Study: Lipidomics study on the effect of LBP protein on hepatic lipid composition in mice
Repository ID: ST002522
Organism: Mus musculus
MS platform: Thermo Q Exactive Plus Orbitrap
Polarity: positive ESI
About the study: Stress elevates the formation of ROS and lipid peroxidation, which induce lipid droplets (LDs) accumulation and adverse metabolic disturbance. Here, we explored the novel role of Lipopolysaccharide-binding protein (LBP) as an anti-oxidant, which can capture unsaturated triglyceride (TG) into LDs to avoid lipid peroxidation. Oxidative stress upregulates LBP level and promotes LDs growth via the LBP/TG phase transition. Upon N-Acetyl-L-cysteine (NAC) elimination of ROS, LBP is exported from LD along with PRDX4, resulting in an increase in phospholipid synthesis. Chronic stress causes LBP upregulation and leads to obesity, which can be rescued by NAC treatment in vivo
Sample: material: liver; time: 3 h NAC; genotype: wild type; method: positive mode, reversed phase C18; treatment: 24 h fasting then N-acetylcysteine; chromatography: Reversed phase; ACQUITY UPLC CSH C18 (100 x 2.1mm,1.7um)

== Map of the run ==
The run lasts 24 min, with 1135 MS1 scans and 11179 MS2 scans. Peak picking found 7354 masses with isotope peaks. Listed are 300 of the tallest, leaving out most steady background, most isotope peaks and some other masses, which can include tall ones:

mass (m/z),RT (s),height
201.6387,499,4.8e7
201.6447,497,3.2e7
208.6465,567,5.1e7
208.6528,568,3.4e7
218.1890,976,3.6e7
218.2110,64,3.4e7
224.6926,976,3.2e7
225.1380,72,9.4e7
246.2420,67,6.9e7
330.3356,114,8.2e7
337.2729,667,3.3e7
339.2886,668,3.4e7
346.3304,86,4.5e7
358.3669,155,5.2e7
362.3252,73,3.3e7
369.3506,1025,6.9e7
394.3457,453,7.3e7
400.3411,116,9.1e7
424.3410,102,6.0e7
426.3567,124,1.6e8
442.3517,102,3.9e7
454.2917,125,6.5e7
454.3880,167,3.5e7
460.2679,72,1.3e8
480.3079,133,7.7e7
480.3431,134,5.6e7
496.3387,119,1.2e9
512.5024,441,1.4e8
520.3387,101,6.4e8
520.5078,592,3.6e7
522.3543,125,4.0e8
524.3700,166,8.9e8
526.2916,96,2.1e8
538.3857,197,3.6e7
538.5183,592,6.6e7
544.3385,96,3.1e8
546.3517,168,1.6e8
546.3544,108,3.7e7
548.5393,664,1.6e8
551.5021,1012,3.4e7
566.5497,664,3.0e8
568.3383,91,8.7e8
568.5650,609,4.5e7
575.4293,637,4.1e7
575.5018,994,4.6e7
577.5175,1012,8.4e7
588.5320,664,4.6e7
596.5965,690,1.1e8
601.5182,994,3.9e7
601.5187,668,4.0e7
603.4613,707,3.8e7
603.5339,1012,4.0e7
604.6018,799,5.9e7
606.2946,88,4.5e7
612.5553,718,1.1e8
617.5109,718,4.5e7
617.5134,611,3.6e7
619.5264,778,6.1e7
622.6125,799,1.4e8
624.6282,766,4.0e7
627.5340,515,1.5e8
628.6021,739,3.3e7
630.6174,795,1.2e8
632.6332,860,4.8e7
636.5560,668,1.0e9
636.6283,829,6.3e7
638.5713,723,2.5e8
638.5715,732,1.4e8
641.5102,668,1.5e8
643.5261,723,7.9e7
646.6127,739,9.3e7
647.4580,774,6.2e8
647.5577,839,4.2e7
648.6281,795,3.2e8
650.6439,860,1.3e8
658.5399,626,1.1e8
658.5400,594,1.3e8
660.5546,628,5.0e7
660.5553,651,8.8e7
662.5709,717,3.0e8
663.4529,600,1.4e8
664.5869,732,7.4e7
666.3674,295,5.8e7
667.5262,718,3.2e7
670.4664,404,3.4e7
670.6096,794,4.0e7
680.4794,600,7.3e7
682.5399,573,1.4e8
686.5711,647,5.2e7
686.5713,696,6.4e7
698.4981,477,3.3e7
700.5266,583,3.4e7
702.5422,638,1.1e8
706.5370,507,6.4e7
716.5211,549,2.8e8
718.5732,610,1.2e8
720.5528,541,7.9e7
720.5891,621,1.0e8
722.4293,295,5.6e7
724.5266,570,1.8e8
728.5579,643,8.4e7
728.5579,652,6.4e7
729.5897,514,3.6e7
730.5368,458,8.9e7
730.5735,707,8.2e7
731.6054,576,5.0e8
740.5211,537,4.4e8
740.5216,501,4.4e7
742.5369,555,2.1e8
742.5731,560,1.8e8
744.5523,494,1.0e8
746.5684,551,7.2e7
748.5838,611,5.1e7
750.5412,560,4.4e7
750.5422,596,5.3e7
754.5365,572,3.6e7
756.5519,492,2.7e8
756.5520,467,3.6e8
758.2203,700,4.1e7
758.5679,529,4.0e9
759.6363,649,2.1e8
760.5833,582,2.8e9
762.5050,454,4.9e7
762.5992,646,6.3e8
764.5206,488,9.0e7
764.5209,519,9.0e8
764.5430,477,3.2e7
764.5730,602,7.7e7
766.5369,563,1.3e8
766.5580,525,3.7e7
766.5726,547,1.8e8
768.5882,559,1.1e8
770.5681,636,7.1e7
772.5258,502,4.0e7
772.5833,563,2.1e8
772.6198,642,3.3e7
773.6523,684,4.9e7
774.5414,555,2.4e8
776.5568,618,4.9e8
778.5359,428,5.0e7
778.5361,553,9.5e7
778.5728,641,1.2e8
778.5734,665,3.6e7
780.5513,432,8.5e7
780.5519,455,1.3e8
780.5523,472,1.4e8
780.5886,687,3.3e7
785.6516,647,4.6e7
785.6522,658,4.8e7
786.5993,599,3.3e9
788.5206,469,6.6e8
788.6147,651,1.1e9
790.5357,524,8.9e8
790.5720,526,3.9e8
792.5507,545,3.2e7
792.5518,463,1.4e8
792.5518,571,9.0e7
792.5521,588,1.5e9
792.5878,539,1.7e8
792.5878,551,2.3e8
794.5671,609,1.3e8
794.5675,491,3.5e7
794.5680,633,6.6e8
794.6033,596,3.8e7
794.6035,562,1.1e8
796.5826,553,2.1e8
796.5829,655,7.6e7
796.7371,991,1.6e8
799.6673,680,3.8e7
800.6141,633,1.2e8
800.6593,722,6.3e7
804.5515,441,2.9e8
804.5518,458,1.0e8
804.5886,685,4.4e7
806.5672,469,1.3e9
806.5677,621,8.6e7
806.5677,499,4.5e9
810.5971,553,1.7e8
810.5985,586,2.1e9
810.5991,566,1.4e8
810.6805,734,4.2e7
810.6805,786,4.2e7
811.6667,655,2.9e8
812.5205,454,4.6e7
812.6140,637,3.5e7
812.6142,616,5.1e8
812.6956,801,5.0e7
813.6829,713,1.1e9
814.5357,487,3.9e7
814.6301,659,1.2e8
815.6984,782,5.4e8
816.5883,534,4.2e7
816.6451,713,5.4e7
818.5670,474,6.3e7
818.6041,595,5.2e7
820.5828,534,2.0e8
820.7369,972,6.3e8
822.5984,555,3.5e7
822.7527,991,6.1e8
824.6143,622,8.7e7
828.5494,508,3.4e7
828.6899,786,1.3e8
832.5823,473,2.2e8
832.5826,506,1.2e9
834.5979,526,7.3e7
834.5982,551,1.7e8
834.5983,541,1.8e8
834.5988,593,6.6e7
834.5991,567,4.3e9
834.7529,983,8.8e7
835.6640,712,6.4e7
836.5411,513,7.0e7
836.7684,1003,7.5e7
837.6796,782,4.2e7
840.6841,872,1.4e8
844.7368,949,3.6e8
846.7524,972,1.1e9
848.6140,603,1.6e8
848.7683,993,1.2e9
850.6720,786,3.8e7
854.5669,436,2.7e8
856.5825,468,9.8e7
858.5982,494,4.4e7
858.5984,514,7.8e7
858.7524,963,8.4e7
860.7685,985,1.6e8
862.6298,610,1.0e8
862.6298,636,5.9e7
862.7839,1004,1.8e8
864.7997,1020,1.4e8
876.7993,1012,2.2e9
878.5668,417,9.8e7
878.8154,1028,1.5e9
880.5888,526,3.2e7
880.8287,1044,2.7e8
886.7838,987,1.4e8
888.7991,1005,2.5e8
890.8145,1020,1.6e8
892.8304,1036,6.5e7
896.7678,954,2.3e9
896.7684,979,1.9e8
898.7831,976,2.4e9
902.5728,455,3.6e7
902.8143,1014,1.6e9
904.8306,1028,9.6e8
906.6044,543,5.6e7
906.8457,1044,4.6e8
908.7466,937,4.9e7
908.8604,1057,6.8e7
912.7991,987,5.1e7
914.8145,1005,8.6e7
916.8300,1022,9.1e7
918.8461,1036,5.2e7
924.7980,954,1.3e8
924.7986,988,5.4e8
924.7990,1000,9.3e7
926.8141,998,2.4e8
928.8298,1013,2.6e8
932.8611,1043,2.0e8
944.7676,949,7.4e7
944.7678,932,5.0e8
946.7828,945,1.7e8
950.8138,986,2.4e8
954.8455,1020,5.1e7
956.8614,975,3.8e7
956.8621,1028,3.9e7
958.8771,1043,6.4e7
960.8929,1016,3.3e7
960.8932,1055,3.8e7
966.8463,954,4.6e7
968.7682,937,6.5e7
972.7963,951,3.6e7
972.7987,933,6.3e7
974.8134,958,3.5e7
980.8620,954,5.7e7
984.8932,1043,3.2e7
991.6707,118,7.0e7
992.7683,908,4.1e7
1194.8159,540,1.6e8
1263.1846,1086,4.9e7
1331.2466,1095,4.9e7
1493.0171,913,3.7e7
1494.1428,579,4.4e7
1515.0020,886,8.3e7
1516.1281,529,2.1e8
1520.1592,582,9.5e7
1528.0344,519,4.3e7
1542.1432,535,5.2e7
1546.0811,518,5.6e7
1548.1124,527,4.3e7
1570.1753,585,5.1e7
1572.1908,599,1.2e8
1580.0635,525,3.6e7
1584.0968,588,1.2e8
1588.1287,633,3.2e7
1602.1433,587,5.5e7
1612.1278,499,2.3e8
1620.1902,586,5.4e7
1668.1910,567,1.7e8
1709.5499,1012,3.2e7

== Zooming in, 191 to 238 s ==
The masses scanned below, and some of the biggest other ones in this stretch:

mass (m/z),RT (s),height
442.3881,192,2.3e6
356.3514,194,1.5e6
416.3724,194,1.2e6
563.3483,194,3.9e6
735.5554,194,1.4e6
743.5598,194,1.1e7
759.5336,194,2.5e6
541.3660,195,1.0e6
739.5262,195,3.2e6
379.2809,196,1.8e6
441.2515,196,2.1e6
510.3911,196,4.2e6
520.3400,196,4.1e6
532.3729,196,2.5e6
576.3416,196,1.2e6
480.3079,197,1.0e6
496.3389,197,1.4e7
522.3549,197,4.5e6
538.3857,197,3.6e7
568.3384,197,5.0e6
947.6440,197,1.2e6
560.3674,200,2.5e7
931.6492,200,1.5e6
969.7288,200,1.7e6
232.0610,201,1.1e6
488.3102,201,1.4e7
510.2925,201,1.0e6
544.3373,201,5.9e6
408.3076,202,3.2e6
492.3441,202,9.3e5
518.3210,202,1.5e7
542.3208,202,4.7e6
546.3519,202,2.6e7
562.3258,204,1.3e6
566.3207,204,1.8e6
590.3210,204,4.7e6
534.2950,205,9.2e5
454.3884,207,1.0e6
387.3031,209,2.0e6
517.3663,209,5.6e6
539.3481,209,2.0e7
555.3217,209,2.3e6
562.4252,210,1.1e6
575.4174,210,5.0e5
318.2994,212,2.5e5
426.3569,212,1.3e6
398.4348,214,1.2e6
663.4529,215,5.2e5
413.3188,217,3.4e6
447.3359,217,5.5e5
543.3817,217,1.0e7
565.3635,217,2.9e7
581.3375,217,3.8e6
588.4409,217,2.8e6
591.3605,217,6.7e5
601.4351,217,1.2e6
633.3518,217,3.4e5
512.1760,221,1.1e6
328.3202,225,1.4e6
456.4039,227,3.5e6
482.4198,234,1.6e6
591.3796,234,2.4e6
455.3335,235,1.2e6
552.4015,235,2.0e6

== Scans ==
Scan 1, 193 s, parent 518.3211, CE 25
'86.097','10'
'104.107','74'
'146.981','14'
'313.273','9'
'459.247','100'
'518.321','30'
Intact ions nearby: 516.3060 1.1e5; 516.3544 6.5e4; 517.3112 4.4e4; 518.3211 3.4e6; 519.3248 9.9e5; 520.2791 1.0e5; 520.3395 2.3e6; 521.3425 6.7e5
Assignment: LPC 16:0, C24H50NO7P, [M+Na]+ (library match). The spectrum gives chain length, not branching or attachment site. (lysophosphatidylcholine).
Peaks:
  518.321: C24H50NNaO7P+ precursor
  459.247: C21H41NaO7P+ (C3H9N lost)
  146.981: C2H5NaO4P+
  104.107: C5H14NO+
  86.097: C5H12N+

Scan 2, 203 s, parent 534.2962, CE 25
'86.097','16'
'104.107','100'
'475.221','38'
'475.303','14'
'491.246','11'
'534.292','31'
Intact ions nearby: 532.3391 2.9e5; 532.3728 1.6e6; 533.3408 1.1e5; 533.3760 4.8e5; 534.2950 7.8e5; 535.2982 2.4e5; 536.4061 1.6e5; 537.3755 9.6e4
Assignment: Appears at about the same time as scan 1, and together they fit one molecule, C24H50NO7P, as [M+Na]+ there and [M+K]+ here. Probably LPC 16:0, C24H50NO7P, as [M+K]+. (p = 0.80).
Peaks:
  534.292: C24H50KNO7P+ precursor
  475.221: C21H41KO7P+ (C3H9N lost)
  104.107: C5H14NO+
  86.097: C5H12N+

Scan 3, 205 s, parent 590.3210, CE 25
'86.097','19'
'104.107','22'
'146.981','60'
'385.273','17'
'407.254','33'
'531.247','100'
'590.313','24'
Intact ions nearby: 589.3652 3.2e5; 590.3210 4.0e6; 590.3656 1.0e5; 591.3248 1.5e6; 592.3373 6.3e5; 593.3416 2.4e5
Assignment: A weak lead: LPC 22:6, C30H50NO7P, [M+Na]+. (p = 0.62).
Peaks:
  531.247: C27H41NaO7P+ (C3H9N lost)
  407.254: C18H41NaO6P+
  146.981: C2H5NaO4P+
  104.107: C5H14NO+
  86.097: C5H12N+

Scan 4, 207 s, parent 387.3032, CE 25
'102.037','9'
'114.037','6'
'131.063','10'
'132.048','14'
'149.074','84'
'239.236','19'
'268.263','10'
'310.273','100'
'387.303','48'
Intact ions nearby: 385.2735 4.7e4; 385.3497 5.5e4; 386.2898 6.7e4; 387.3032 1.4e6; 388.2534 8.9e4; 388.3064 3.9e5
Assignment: Likely formula C21H42N2O2S ([M+H]+, ion C21H43N2O2S+). A better scan would help confirm this. (p = 0.74).
Chance of each structure for C21H42N2O2S [M+H]+:
  CCCCCCCCCCCCCCCC(=O)NCCC(=O)NCCS (in silico): 12%
  none of these: 88%
Peaks:
  387.303: C21H43N2O2S+ precursor
  310.273: C19H36NO2+ (C2H7NS lost)
  268.263: C17H34NO+
  239.236: C16H31O+
  149.074: C5H13N2OS+
  132.048: C5H10NOS+
  131.063: C5H11N2S+
  114.037: C5H8NS+
  102.037: C4H8NS+

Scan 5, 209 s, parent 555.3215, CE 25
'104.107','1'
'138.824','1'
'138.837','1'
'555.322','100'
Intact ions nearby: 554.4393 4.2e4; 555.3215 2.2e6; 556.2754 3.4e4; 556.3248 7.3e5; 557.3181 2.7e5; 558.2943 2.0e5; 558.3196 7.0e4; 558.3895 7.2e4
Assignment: Ion formula C27H52KN2O5S+; adduct and structure open. This ion alone may not settle the call.

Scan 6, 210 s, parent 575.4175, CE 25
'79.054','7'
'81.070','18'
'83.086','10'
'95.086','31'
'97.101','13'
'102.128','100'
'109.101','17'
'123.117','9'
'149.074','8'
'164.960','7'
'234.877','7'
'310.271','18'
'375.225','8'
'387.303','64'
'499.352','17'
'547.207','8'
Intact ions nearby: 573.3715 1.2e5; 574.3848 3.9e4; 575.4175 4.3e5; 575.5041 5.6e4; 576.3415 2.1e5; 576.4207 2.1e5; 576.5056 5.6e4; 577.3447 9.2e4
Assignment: Small ions: 123.117 C9H15+, 109.101 C8H13+, 102.128 C6H16N+, 97.101 C7H13+, 95.086 C7H11+, 83.086 C6H11+, 81.070 C6H9+, 79.054 C6H7+. No confident formula. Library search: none.

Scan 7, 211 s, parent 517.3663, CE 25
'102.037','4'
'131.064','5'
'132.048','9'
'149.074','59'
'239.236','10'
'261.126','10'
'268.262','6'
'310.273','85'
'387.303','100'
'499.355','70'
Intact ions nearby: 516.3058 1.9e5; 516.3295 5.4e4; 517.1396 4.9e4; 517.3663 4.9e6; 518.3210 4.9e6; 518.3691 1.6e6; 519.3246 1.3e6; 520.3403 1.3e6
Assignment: Comes out with scan 5, and the two masses fit one molecule, C27H52N2O5S, as [M+K]+ there and [M+H]+ here. So this ion is probably C27H53N2O5S+.
Chance of each structure for C27H52N2O5S [M+H]+:
  CCCCCCCCCCCCCCCC(=O)SCCNC(=O)CCNC(=O)C(O)C(C)(C)CO (in silico): 17%
  none of these: 83%
Peaks:
  499.355: C27H51N2O4S+ (H2O lost)
  310.273: C19H36NO2+
  239.236: C16H31O+
  149.074: C5H13N2OS+
  132.048: C5H10NOS+
  131.064: C5H11N2S+
  102.037: C4H8NS+

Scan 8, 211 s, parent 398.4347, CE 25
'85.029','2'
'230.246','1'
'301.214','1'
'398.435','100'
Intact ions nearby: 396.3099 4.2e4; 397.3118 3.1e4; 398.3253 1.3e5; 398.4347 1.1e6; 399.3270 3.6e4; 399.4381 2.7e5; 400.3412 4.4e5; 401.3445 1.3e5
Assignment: Ion formula C26H56NO+; adduct and structure open. A better scan would help confirm this.

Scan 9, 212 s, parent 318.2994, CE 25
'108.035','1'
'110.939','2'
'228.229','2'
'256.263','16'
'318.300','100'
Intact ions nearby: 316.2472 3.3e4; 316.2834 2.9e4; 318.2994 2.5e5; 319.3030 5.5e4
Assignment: Ion formula C18H40NO3+; adduct and structure open. A better scan would help confirm this.

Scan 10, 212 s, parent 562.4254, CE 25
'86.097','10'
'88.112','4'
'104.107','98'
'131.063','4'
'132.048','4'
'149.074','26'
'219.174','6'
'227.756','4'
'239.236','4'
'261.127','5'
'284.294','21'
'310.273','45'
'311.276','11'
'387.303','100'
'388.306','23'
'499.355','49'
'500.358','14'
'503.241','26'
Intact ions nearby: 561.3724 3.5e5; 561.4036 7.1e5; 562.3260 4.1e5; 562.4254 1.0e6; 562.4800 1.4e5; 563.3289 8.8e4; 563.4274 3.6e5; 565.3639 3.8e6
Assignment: Small ions: 104.107 C5H14NO+, 86.097 C5H12N+. No confident formula. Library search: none.

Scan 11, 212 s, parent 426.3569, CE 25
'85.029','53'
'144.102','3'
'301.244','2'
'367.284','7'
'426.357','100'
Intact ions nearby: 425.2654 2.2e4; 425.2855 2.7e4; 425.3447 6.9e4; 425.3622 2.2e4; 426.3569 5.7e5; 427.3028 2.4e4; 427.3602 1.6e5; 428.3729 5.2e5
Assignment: Ion formula C25H48NO4+; adduct and structure open. (p = 1.00). Likely class: Fatty Acyls.
Peaks:
  426.357: C25H48NO4+ precursor
  367.284: C22H39O4+ (C3H9N lost)
  144.102: C7H14NO2+
  85.029: C4H5O2+

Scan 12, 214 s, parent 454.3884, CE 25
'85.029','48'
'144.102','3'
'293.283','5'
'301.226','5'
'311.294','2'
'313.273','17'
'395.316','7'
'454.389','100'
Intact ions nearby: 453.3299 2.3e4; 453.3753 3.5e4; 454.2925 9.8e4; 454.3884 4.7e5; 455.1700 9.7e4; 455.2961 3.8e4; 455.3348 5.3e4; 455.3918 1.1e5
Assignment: Lipid: CAR 20:1 (C27H51NO4, [M+H]+).
Peaks:
  454.389: C27H52NO4+ precursor
  395.316: C24H43O4+ (C3H9N lost)
  313.273: C19H37O3+
  311.294: C20H39O2+
  293.283: C20H37O+
  144.102: C7H14NO2+
  85.029: C4H5O2+

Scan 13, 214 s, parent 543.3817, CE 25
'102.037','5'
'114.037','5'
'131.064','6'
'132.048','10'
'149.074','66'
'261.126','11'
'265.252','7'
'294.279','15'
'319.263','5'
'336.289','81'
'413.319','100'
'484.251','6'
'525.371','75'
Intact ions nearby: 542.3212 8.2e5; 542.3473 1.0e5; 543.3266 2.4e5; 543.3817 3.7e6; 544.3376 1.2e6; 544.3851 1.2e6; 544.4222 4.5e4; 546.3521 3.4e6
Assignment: Likely formula C29H54N2O5S ([M+H]+, ion C29H55N2O5S+). (p = 0.94). Likely class: Fatty Acyls.
Chance of each structure for C29H54N2O5S [M+H]+:
  CCCCCCCCC=CCCCCCCCC(=O)SCCNC(=O)CCNC(=O)C(O)C(C)(C)CO (in silico): 17%
  none of these: 83%
Peaks:
  525.371: C29H53N2O4S+ (H2O lost)
  319.263: C21H35O2+
  294.279: C19H36NO+
  265.252: C18H33O+
  149.074: C5H13N2OS+
  132.048: C5H10NOS+
  131.064: C5H11N2S+
  114.037: C5H8NS+
  102.037: C4H8NS+

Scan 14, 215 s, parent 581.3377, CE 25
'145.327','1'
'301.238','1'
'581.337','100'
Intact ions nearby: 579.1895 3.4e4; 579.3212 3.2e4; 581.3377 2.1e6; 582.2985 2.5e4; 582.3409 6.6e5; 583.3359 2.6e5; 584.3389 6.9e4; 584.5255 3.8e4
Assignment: Appears at about the same time as scan 13, and the two masses fit one molecule, C29H54N2O5S, as [M+H]+ there and [M+K]+ here. The ion is then C29H54KN2O5S+.

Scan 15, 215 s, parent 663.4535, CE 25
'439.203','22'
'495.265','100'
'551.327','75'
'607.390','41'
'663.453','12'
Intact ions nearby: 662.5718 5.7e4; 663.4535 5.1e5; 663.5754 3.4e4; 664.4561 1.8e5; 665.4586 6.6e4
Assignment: Putatively Tris(2,4-di-tert-butylphenyl)phosphate (C42H63O4P, [M+H]+): CC(C)(C)c1ccc(OP(=O)(Oc2ccc(C(C)(C)C)cc2C(C)(C)C)Oc2ccc(C(C)(C)C)cc2C(C)(C)C)c(C(C)(C)C)c1. Belongs to Organic acids and derivatives > Organic phosphoric acids and derivatives.
Peaks:
  663.453: C42H64O4P+ precursor
  607.390: C38H56O4P+ (C4H8 lost)
  551.327: C34H48O4P+
  495.265: C30H40O4P+
  439.203: C26H32O4P+

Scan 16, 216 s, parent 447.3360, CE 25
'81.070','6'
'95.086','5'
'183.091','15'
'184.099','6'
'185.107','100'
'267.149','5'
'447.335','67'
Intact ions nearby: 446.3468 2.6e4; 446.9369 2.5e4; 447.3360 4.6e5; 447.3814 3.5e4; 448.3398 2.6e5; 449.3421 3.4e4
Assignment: Likely formula C30H42N2O ([M+H]+, ion C30H43N2O+). (p = 0.94). Likely class: Benzene and substituted derivatives.
Peaks:
  447.335: C30H43N2O+ precursor
  267.149: C17H19N2O+
  185.107: C12H13N2+
  183.091: C12H11N2+
  95.086: C7H11+
  81.070: C6H9+

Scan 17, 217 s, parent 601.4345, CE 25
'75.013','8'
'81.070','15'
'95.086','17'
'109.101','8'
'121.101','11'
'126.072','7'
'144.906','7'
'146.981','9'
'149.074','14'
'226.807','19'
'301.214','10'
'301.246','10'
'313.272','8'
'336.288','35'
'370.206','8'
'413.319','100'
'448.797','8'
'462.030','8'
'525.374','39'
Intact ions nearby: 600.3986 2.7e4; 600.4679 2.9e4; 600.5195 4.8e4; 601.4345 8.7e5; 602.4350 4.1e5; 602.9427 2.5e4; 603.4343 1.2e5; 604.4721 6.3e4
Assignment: Small ions: 121.101 C9H13+, 109.101 C8H13+, 95.086 C7H11+, 81.070 C6H9+. No confident formula. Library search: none.

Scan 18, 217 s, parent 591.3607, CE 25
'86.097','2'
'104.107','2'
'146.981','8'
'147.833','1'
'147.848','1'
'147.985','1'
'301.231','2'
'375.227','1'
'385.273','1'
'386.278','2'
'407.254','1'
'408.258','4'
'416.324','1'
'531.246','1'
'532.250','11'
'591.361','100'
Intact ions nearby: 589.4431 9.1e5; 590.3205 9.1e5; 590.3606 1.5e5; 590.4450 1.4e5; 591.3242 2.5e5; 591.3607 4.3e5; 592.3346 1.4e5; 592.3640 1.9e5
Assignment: Small ions: 104.107 C5H14NO+, 86.097 C5H12N+. No confident formula. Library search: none.

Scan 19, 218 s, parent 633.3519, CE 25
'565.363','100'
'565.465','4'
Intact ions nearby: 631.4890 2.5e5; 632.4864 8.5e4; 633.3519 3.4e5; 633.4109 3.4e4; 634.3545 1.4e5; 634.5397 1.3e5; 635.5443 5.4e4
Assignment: Ranked ion formulas (unconfirmed): C37H49N2O7+ 0.10. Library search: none.

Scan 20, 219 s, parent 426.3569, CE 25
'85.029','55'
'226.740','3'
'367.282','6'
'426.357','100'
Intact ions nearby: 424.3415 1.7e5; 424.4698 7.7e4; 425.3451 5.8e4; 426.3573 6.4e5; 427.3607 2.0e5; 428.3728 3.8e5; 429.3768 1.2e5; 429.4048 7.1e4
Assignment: Ion formula C25H48NO4+; adduct and structure open. (p = 1.00). Likely class: Fatty Acyls.
Peaks:
  426.357: C25H48NO4+ precursor
  85.029: C4H5O2+

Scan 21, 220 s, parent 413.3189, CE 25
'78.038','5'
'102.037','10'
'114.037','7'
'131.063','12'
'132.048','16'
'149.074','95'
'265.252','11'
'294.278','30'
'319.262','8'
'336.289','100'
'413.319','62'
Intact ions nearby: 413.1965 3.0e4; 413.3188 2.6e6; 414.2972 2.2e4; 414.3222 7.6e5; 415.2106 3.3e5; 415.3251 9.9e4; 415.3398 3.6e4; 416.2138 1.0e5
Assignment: Elutes with scan 13, whose fragments include this mass, so it may be a piece formed before the scan. From this scan alone: Likely formula C23H44N2O2S ([M+H]+, ion C23H45N2O2S+). (p = 0.89).
Chance of each structure for C23H44N2O2S [M+H]+:
  CCCCCCCCC=CCCCCCCCC(=O)NCCC(=O)NCCS (in silico): 18%
  none of these: 82%
Peaks:
  413.319: C23H45N2O2S+ precursor
  319.262: C21H35O2+
  265.252: C18H33O+
  149.074: C5H13N2OS+
  132.048: C5H10NOS+
  131.063: C5H11N2S+
  114.037: C5H8NS+
  102.037: C4H8NS+
  78.038: C2H8NS+

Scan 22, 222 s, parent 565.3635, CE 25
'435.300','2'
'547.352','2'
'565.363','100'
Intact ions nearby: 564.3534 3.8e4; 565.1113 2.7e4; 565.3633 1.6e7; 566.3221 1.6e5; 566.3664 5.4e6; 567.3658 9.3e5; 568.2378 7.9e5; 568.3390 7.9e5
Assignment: Appears at about the same time as scan 13, and together they fit one molecule, C29H54N2O5S, as [M+H]+ there and [M+Na]+ here. The ion is then C29H54N2NaO5S+.

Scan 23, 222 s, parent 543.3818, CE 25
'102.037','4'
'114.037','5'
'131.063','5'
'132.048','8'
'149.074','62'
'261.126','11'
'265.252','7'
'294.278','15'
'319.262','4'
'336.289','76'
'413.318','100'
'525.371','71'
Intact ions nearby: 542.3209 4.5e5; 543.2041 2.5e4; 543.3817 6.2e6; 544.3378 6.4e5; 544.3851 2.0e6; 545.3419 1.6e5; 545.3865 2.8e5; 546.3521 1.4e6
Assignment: Likely formula C29H54N2O5S ([M+H]+, ion C29H55N2O5S+). (p = 0.95). Likely class: Fatty Acyls.
Chance of each structure for C29H54N2O5S [M+H]+:
  CCCCCCCCC=CCCCCCCCC(=O)SCCNC(=O)CCNC(=O)C(O)C(C)(C)CO (in silico): 17%
  none of these: 83%
Peaks:
  525.371: C29H53N2O4S+ (H2O lost)
  413.318: C26H41N2O2+
  319.262: C21H35O2+
  149.074: C5H13N2OS+
  132.048: C5H10NOS+
  131.063: C5H11N2S+
  114.037: C5H8NS+
  102.037: C4H8NS+

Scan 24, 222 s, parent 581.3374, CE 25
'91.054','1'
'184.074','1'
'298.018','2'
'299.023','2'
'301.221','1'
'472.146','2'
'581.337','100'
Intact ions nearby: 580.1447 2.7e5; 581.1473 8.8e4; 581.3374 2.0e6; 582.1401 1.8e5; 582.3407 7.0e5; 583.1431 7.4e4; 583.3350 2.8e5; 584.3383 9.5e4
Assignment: Elutes with scan 13, and the two masses fit one molecule, C29H54N2O5S, as [M+H]+ there and [M+K]+ here. The ion is then C29H54KN2O5S+.

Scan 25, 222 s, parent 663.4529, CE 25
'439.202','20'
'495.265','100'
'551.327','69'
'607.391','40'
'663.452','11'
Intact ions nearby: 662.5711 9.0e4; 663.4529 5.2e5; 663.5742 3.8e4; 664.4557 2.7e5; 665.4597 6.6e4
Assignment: Level 2: Tris(2,4-di-tert-butylphenyl)phosphate | C42H63O4P | [M+H]+ | CC(C)(C)c1ccc(OP(=O)(Oc2ccc(C(C)(C)C)cc2C(C)(C)C)Oc2ccc(C(C)(C)C)cc2C(C)(C)C)c(C(C)(C)C)c1. Class: Organic acids and derivatives / Organic phosphoric acids and derivatives.
Peaks:
  663.452: C42H64O4P+ precursor
  607.391: C38H56O4P+ (C4H8 lost)
  551.327: C34H48O4P+
  495.265: C30H40O4P+
  439.202: C26H32O4P+

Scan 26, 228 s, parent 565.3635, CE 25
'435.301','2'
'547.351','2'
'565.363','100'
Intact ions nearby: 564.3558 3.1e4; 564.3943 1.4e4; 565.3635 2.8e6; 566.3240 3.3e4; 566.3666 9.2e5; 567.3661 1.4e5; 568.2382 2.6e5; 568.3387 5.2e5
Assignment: This mass peaks at the same time as that of scan 13, and the two masses fit one molecule, C29H54N2O5S, as [M+H]+ there and [M+Na]+ here. So this ion is probably C29H54N2NaO5S+.

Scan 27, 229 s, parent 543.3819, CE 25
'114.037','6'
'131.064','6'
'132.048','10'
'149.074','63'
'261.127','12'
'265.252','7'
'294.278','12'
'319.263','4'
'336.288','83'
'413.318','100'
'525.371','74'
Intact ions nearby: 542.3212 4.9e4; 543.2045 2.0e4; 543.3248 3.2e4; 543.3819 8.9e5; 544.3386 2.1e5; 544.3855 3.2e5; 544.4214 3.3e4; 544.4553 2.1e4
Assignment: Likely formula C29H54N2O5S ([M+H]+, ion C29H55N2O5S+). (p = 0.94). Likely class: Fatty Acyls.
Chance of each structure for C29H54N2O5S [M+H]+:
  CCCCCCCCC=CCCCCCCCC(=O)SCCNC(=O)CCNC(=O)C(O)C(C)(C)CO (in silico): 17%
  none of these: 83%
Peaks:
  525.371: C29H53N2O4S+ (H2O lost)
  319.263: C21H35O2+
  265.252: C18H33O+
  261.127: C11H21N2O3S+
  149.074: C5H13N2OS+
  132.048: C5H10NOS+
  131.064: C5H11N2S+
  114.037: C5H8NS+

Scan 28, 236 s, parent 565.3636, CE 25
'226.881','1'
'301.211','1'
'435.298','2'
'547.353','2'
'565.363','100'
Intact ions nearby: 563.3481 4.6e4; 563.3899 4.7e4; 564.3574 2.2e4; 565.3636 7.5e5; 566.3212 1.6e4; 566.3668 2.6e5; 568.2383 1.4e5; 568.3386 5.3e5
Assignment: This mass peaks at the same time as that of scan 13, and the two masses fit one molecule, C29H54N2O5S, as [M+H]+ there and [M+Na]+ here. The ion is then C29H54N2NaO5S+.
Peaks:
  565.363: C29H54N2NaO5S+ precursor
  547.353: C29H52N2NaO4S+ (H2O lost)

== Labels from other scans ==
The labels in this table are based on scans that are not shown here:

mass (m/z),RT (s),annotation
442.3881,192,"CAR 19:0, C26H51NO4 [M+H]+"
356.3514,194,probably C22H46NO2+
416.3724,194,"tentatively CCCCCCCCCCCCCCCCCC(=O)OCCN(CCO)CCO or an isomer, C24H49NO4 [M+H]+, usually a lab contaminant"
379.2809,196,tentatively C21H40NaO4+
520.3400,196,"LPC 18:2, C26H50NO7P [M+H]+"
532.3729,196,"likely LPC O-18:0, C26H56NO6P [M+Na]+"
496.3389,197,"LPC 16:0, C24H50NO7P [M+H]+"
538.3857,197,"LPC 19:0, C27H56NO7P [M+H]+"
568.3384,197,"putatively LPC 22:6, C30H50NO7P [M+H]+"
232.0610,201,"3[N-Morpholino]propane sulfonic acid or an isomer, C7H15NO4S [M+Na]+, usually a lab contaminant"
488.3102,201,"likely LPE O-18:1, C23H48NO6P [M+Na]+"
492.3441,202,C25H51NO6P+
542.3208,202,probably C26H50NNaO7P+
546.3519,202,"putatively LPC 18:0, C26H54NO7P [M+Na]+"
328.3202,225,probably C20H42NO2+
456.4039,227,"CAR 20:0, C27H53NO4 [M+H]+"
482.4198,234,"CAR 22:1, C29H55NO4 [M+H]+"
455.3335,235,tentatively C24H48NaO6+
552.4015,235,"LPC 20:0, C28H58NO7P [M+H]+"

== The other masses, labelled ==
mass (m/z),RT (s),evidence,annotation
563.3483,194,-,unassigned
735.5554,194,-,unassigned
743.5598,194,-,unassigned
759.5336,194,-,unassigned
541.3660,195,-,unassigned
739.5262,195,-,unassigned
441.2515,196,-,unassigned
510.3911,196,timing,probably [M+H]+ of the molecule that gives 532.3729 (likely LPC O-18:0)
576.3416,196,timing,probably [M+K]+ of the molecule that gives 538.3857 (LPC 19:0)
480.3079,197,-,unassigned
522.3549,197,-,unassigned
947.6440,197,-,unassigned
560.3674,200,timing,probably [M+Na]+ of the molecule that gives 538.3857 (LPC 19:0)
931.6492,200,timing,probably [2M+H]+ of the molecule that gives 488.3102 (likely LPE O-18:1)
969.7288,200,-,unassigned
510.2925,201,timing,probably [M+2Na-H]+ of the molecule that gives 488.3102 (likely LPE O-18:1)
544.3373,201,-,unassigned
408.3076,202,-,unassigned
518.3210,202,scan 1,"putatively LPC 16:0, C24H50NO7P [M+Na]+"
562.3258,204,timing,probably [M+K]+ of the molecule that gives 546.3519 (putatively LPC 18:0)
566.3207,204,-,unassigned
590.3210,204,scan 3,"tentatively LPC 22:6, C30H50NO7P [M+Na]+"
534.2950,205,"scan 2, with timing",probably [M+K]+ of the molecule that gives 518.3210 (putatively LPC 16:0)
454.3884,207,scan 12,"CAR 20:1, C27H51NO4 [M+H]+"
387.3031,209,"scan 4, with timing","C21H43N2O2S+, probably an in-source fragment of the molecule that gives 517.3663 (C27H52N2O5S)"
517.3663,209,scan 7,probably C27H52N2O5S [M+H]+
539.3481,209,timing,probably [M+Na]+ of the molecule that gives 517.3663 (C27H52N2O5S)
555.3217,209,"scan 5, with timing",probably [M+K]+ of the molecule that gives 517.3663 (C27H52N2O5S)
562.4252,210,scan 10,unassigned
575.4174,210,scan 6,unassigned
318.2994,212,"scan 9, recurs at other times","probably C18H40NO3+ (perhaps background, or a peak's tail)"
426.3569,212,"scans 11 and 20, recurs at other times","C25H48NO4+ (perhaps background, or a peak's tail)"
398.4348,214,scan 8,probably C26H56NO+
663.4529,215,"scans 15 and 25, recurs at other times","putatively Tris(2,4-di-tert-butylphenyl)phosphate, C42H63O4P [M+H]+, usually a lab contaminant (perhaps background, or a peak's tail)"
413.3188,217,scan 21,probably C23H44N2O2S [M+H]+
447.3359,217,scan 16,probably C30H42N2O [M+H]+
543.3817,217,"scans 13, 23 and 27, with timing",probably [M+H]+ of the molecule that gives 565.3635 (C29H54N2O5S)
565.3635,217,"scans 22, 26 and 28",probably C29H54N2O5S [M+Na]+
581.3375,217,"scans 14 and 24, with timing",probably [M+K]+ of the molecule that gives 565.3635 (C29H54N2O5S)
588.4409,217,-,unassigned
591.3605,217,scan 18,unassigned
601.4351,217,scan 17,unassigned
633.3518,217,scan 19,unassigned
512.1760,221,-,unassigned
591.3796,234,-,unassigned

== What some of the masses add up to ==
- At 196 s, 2 masses probably come from one molecule, likely LPC O-18:0 (C26H56NO6P): 532.3729 [M+Na]+ and 510.3911 [M+H]+.
- At 197 s, 3 masses probably come from one molecule, LPC 19:0 (C27H56NO7P): 538.3857 [M+H]+, 560.3674 [M+Na]+ and 576.3416 [M+K]+.
- At 201 s, 3 masses probably come from one molecule, likely LPE O-18:1 (C23H48NO6P): 488.3102 [M+Na]+, 510.2925 [M+2Na-H]+ and 931.6492 [2M+H]+.
- At 202 s, 2 masses probably come from one molecule, putatively LPC 16:0 (C24H50NO7P): 518.3210 [M+Na]+ and 534.2950 [M+K]+.
- At 202 s, 2 masses probably come from one molecule, putatively LPC 18:0 (C26H54NO7P): 546.3519 [M+Na]+ and 562.3258 [M+K]+.
- At 209 s, 4 masses probably come from one molecule, C27H52N2O5S: 517.3663 [M+H]+, 539.3481 [M+Na]+, 555.3217 [M+K]+ and 387.3031 fragment.
- At 217 s, 3 masses probably come from one molecule, C29H54N2O5S: 565.3635 [M+Na]+, 543.3817 [M+H]+ and 581.3375 [M+K]+.